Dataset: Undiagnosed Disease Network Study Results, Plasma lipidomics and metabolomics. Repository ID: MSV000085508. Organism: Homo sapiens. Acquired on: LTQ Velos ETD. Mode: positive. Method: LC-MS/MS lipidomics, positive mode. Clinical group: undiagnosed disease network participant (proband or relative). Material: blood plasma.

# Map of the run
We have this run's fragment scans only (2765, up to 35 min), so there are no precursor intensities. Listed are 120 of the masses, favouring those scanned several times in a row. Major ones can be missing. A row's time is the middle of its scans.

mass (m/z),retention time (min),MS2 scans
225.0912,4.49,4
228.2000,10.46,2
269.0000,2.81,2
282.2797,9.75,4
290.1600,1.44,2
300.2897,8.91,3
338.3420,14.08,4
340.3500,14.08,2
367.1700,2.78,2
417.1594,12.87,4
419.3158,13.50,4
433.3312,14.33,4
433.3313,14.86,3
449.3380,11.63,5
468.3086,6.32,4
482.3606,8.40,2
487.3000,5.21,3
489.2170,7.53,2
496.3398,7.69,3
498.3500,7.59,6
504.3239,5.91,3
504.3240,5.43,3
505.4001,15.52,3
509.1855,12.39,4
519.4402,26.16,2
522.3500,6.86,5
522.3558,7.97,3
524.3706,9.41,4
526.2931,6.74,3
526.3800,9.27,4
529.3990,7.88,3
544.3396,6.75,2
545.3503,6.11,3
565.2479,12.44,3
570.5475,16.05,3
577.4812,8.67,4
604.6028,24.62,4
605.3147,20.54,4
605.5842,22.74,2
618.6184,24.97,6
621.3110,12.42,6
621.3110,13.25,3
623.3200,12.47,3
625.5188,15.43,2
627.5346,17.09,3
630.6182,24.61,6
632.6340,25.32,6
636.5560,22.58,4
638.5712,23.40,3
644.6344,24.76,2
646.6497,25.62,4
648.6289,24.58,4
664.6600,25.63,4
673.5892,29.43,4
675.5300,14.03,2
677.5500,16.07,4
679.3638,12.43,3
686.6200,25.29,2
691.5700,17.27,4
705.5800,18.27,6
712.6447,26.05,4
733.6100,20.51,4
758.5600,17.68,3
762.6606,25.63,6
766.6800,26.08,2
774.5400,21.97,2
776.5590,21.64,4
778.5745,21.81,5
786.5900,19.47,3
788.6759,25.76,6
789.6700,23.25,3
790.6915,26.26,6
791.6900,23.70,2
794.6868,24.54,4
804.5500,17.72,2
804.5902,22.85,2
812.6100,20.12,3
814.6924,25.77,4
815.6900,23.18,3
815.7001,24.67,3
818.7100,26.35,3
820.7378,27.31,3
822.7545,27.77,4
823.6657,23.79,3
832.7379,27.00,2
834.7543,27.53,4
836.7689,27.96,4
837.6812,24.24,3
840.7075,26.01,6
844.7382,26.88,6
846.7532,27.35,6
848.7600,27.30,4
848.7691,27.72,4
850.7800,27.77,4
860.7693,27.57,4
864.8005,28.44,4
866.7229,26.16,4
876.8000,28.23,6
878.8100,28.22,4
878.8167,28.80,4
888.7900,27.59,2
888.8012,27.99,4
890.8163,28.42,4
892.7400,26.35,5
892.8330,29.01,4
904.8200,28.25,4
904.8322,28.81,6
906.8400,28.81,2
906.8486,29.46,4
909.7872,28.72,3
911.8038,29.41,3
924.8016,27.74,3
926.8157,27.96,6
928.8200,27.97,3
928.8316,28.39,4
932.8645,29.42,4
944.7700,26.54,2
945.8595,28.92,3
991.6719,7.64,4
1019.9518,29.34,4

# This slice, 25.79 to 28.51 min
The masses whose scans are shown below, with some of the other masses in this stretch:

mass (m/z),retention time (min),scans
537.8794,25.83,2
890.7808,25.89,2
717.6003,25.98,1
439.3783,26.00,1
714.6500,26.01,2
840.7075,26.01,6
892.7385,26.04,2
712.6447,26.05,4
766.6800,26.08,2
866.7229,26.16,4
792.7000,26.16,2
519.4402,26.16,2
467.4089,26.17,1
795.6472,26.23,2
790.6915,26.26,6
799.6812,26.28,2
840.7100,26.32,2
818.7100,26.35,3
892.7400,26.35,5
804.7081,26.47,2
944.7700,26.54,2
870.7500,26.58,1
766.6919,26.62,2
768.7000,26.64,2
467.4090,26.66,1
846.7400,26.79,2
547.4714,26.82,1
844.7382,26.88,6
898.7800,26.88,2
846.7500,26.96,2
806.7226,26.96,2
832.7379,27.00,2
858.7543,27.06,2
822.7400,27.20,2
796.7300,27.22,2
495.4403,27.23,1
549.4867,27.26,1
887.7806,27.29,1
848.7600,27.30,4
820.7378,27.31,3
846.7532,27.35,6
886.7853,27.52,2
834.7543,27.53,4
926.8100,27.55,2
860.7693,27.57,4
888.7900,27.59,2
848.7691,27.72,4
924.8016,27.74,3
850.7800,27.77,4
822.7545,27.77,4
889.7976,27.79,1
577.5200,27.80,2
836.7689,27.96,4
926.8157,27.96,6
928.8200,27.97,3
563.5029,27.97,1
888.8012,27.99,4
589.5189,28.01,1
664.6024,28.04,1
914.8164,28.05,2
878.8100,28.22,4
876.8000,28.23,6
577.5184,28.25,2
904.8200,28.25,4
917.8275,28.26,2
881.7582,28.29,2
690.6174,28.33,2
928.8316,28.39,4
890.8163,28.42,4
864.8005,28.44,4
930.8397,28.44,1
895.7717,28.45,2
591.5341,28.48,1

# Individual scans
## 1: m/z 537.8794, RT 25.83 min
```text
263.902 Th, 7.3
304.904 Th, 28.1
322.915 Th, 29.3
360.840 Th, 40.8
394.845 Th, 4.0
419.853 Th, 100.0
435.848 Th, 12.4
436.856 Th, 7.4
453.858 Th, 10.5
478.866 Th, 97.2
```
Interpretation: Likely inorganic or metal-containing ion. Confidence 0.80.

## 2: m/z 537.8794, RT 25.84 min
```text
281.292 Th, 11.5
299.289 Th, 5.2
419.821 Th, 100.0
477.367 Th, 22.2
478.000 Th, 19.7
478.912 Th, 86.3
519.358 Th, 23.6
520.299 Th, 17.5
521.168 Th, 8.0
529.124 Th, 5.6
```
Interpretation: Likely inorganic or metal-containing ion. This scan alone may not settle the call. Confidence 0.78.

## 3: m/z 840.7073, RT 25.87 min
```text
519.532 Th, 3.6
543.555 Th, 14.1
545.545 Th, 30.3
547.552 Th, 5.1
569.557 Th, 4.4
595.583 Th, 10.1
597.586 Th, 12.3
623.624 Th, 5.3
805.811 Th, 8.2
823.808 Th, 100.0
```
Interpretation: Ion formula probably C53H94NO6+. This scan alone may not settle the call. Much of the strong signal is not assigned to this ion.

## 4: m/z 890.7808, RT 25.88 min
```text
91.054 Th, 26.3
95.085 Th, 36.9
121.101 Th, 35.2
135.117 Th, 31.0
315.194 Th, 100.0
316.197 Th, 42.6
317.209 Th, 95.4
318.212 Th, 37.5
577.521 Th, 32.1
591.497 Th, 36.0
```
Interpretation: Ion formula probably C55H104NO7+. Confidence 0.80.
Peak formulas, by exact mass: 91.054 C7H7+; 95.085 C7H11+; 121.101 C9H13+; 135.117 C10H15+; 577.521 C37H69O4+; 591.497 C37H67O5+

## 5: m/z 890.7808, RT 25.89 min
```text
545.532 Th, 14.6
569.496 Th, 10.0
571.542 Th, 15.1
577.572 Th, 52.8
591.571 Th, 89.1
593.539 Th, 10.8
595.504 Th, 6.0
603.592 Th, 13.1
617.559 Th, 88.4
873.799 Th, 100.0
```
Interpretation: Ion formula probably C55H104NO7+. This scan alone may not settle the call. Confidence 0.78.
Peak formulas, by exact mass: 545.532 C37H69O2+; 591.571 C39H75O3+

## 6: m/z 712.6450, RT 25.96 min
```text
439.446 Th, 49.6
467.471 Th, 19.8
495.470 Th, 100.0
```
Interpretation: Ion formula C43H86NO6+; adduct and structure open. This scan alone may not settle the call. Much of the strong signal is not assigned to this ion.

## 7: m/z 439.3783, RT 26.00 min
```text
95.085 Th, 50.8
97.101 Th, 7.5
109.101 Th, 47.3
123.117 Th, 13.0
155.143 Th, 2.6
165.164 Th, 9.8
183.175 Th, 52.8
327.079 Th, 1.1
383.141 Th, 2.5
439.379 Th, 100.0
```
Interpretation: Ion formula probably C27H51O4+. Confidence 0.80.
Peak formulas, by exact mass: 95.085 C7H11+; 97.101 C7H13+; 109.101 C8H13+; 123.117 C9H15+; 155.143 C10H19O+; 165.164 C12H21+; 183.175 C12H23O+; 439.379 C27H51O4+ precursor

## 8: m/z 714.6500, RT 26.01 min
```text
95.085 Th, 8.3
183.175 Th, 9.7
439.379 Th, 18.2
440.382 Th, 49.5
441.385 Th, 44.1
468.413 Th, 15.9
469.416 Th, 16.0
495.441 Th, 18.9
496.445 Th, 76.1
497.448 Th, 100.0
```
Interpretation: Ion formula probably C43H86NO6+. What was isolated is the M+2 isotope of that ion.

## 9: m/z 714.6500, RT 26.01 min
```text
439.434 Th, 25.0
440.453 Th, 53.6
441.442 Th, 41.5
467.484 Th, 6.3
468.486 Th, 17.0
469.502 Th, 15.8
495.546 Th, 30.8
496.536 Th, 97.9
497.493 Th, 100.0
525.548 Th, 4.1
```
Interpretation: Ion formula probably C43H86NO6+. What was isolated is the M+2 isotope of that ion.

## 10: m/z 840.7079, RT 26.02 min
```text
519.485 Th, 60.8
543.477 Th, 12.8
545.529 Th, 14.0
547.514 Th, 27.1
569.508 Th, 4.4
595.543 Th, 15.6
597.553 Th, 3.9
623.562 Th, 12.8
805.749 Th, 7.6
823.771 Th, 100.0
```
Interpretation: Ion formula probably C53H94NO6+.

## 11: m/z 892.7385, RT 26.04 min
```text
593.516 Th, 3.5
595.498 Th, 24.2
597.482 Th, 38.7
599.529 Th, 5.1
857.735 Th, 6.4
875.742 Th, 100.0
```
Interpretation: Ion formula probably C57H98NO6+.

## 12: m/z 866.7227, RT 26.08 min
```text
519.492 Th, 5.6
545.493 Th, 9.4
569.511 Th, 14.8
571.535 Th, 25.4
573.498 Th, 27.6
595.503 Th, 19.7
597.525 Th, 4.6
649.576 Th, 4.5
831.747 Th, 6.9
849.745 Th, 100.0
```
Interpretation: Ion formula probably C55H96NO6+. Much of the strong signal is not assigned to this ion.

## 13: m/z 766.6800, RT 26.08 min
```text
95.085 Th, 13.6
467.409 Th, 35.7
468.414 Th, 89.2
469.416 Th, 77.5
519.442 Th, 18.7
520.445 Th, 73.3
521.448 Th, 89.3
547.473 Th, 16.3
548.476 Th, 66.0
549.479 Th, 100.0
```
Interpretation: Ion formula C47H90NO6+; adduct and structure open. What was isolated is the M+2 isotope of that ion.

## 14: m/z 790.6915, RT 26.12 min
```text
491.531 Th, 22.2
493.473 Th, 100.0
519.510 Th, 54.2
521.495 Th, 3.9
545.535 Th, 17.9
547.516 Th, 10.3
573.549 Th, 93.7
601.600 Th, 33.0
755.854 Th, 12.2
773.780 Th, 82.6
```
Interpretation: Ion formula C49H92NO6+; adduct and structure open. This scan alone may not settle the call.

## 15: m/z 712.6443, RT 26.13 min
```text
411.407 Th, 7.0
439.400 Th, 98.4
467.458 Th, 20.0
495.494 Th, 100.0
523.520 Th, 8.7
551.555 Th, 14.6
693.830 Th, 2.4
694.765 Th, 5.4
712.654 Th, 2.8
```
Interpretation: Ion formula C43H86NO6+; adduct and structure open. This scan alone may not settle the call.

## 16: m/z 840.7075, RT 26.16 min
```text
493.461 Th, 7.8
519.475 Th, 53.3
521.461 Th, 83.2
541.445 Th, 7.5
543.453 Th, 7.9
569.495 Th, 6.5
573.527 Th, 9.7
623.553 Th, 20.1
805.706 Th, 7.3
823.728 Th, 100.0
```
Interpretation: Ion formula probably C53H94NO6+.

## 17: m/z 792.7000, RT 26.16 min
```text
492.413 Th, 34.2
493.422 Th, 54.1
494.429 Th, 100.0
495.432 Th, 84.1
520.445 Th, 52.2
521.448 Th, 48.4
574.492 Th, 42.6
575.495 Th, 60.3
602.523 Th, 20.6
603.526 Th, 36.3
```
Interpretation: No formula scored well. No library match.

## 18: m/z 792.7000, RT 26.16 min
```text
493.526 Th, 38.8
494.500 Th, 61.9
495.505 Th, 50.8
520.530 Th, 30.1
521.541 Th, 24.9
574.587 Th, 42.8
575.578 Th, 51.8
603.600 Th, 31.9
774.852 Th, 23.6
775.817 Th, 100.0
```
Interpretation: Ion formula probably C49H92NO6+. What was isolated is the M+2 isotope of that ion.

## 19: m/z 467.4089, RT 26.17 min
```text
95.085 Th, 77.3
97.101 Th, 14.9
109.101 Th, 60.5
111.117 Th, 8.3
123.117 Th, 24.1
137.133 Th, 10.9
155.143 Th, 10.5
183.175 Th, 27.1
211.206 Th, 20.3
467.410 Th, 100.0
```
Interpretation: Ion formula probably C29H55O4+. Confidence 0.66.
Peak formulas, by exact mass: 95.085 C7H11+; 97.101 C7H13+; 109.101 C8H13+; 111.117 C8H15+; 123.117 C9H15+; 137.133 C10H17+; 155.143 C10H19O+; 183.175 C12H23O+; 211.206 C14H27O+; 467.410 C29H55O4+ precursor

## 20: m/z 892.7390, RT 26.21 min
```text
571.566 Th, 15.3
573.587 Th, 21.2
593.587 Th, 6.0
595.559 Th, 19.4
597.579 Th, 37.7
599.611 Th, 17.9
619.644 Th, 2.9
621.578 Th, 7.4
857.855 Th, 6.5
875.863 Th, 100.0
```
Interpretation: Ion formula probably C57H98NO6+.

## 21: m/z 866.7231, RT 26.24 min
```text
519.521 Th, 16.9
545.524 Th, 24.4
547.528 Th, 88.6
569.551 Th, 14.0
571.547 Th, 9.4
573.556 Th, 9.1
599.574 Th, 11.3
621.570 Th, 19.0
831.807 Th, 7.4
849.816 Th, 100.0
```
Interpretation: Ion formula C55H96NO6+; adduct and structure open. This scan alone may not settle the call.

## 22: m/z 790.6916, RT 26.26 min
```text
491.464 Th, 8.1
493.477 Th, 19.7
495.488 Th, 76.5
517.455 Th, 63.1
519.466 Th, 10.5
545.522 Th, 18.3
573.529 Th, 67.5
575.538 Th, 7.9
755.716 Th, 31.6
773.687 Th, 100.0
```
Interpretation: Ion formula C49H92NO6+; adduct and structure open. This scan alone may not settle the call.

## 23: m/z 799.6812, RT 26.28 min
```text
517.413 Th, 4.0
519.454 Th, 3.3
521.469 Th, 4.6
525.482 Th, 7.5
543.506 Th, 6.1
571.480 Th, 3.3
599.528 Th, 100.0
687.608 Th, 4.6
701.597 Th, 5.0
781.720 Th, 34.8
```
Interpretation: Ion formula probably C51H91O6+.

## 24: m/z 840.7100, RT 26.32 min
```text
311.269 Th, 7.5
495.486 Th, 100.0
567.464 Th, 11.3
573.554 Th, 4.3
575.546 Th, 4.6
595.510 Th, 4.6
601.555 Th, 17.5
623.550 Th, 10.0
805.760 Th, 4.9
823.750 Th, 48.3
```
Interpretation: Ion formula C53H94NO6+; adduct and structure open. This scan alone may not settle the call.

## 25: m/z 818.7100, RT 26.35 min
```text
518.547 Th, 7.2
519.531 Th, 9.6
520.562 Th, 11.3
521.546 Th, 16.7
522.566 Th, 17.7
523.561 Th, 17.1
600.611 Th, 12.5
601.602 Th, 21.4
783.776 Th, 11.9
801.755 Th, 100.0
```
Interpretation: Ion formula probably C51H94NO6+. What was isolated is the M+2 isotope of that ion.

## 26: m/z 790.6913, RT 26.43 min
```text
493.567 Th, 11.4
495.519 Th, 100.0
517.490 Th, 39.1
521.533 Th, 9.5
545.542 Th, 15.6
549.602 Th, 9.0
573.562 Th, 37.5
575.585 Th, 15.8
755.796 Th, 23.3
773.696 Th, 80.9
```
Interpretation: Ion formula C49H92NO6+; adduct and structure open. This scan alone may not settle the call.

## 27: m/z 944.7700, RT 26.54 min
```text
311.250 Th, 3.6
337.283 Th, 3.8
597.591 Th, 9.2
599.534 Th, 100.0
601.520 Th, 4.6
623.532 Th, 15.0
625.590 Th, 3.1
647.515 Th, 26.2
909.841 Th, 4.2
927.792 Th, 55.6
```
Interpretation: Ion formula probably C61H102NO6+. This scan alone may not settle the call. Much of the strong signal is not assigned to this ion.

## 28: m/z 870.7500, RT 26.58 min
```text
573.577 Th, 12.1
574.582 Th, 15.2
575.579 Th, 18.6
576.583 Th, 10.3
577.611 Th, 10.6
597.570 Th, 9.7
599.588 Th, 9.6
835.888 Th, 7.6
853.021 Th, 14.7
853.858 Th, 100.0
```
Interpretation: Ion formula probably C55H100NO6+. This scan alone may not settle the call. Much of the strong signal is not assigned to this ion.

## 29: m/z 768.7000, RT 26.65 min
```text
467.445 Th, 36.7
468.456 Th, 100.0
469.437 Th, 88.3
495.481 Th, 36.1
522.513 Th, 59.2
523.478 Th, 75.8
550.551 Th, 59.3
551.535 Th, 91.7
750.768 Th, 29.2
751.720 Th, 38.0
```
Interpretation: Ion formula probably C47H92NO6+. What was isolated is the M+2 isotope of that ion.

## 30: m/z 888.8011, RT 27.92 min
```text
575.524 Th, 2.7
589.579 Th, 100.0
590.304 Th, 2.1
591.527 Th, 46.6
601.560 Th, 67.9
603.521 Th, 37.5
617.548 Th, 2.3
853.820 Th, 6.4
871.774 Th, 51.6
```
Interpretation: Ion formula C56H106NO6+; adduct and structure open. Confidence 0.92.
Peak formulas, by exact mass: 603.521 C38H69NO4+•; 871.774 C56H103O6+

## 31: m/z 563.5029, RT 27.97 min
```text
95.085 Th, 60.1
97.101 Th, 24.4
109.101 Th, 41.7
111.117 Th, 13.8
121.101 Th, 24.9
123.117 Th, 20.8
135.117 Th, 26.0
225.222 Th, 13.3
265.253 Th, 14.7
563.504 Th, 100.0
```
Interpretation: Ion formula C36H67O4+; adduct and structure open. Confidence 0.99.
Peak formulas, by exact mass: 95.085 C7H11+; 97.101 C7H13+; 109.101 C8H13+; 111.117 C8H15+; 121.101 C9H13+; 123.117 C9H15+; 135.117 C10H15+; 225.222 C15H29O+; 265.253 C18H33O+; 563.504 C36H67O4+ precursor

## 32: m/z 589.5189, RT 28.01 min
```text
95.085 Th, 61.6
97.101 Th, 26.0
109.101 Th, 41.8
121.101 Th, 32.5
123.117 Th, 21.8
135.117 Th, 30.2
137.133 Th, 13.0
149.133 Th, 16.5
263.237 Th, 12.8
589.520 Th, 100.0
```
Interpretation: Ion formula C38H69O4+; adduct and structure open. Confidence 0.99.
Peak formulas, by exact mass: 95.085 C7H11+; 97.101 C7H13+; 109.101 C8H13+; 121.101 C9H13+; 123.117 C9H15+; 135.117 C10H15+; 137.133 C10H17+; 149.133 C11H17+; 263.237 C18H31O+; 589.520 C38H69O4+ precursor

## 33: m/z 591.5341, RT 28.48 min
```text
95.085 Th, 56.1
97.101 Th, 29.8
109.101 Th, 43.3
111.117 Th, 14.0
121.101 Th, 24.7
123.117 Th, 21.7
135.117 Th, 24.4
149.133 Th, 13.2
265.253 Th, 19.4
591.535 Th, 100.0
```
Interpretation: Ion formula C38H71O4+; adduct and structure open. Confidence 1.00. Likely class: Glycerolipids.
Peak formulas, by exact mass: 95.085 C7H11+; 97.101 C7H13+; 109.101 C8H13+; 111.117 C8H15+; 121.101 C9H13+; 123.117 C9H15+; 135.117 C10H15+; 149.133 C11H17+; 265.253 C18H33O+; 591.535 C38H71O4+ precursor

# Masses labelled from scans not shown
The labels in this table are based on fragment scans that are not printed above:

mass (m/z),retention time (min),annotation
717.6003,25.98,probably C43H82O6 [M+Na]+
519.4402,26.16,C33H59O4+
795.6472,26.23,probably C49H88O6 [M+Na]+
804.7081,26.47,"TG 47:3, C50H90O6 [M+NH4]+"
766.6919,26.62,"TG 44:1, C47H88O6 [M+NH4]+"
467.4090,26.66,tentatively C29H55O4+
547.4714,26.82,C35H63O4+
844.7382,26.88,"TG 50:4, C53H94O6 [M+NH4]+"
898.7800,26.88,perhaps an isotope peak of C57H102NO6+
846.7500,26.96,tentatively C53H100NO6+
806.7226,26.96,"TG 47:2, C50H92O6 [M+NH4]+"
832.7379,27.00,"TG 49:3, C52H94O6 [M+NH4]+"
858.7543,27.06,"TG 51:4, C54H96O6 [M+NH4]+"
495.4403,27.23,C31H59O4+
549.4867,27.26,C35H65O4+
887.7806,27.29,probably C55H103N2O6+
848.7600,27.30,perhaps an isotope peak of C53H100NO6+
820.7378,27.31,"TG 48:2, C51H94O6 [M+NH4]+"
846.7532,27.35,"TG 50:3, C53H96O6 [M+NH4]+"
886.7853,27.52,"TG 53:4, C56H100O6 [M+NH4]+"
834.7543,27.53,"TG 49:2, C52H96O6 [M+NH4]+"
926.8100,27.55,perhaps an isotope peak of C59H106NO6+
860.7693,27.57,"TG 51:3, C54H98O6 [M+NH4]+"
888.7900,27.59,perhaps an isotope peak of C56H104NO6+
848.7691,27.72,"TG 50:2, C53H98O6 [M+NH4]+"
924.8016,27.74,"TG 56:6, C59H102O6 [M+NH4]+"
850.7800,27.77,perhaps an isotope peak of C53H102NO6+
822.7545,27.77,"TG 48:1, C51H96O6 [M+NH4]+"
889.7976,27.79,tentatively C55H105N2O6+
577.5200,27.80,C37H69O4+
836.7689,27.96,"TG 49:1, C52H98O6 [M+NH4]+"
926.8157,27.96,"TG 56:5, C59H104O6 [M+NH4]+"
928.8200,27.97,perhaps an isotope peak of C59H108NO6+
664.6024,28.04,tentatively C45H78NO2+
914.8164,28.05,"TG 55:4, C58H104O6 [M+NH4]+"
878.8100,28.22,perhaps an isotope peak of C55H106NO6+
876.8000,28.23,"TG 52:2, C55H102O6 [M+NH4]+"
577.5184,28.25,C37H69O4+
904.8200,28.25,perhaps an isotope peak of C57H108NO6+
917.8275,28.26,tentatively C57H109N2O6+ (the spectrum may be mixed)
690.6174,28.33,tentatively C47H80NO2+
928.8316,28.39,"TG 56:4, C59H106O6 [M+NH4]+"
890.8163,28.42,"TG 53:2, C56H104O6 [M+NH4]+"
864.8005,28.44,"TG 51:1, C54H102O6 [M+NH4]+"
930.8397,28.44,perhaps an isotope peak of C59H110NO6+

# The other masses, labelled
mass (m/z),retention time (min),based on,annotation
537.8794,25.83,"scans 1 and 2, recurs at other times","probably an inorganic or metal-containing ion (perhaps background, or a peak's tail)"
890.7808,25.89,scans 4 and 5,tentatively C55H104NO7+
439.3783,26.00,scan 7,tentatively C27H51O4+
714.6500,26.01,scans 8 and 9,perhaps an isotope peak of C43H86NO6+
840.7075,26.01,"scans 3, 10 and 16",tentatively C53H94NO6+ (the spectrum may be mixed)
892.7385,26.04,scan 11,tentatively C57H98NO6+
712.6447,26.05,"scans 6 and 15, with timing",probably [M+NH4]+ of the molecule that gives 717.6003 (C43H82O6)
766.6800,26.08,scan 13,perhaps an isotope peak of C47H90NO6+
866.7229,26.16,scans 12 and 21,tentatively C55H96NO6+ (the spectrum may be mixed)
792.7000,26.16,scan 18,perhaps an isotope peak of C49H92NO6+
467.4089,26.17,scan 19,tentatively C29H55O4+
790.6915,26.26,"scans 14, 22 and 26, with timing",probably [M+NH4]+ of the molecule that gives 795.6472 (C49H88O6)
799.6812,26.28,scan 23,tentatively C51H91O6+
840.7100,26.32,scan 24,probably C53H94NO6+
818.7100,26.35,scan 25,perhaps an isotope peak of C51H94NO6+
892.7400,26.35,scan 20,tentatively C57H98NO6+
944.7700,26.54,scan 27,tentatively C61H102NO6+ (the spectrum may be mixed)
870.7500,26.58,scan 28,tentatively C55H100NO6+ (the spectrum may be mixed)
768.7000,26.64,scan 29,perhaps an isotope peak of C47H92NO6+
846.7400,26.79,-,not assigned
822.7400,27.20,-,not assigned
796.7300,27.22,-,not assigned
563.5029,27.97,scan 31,C36H67O4+
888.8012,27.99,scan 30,C56H106NO6+
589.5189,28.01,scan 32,C38H69O4+
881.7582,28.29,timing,probably [M+Na]+ of the molecule that gives 876.8000 (TG 52:2)
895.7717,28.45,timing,probably [M+Na]+ of the molecule that gives 890.8163 (TG 53:2)
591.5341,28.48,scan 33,C38H71O4+

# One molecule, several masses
- At 25.98 min, 2 masses probably come from one molecule, C43H82O6: 717.6003 [M+Na]+ and 712.6447 [M+NH4]+.
- At 26.23 min, 2 masses probably come from one molecule, C49H88O6: 795.6472 [M+Na]+ and 790.6915 [M+NH4]+.
- At 28.23 min, 2 masses probably come from one molecule, TG 52:2 (C55H102O6): 876.8000 [M+NH4]+ and 881.7582 [M+Na]+.
- At 28.42 min, 2 masses probably come from one molecule, TG 53:2 (C56H104O6): 890.8163 [M+NH4]+ and 895.7717 [M+Na]+.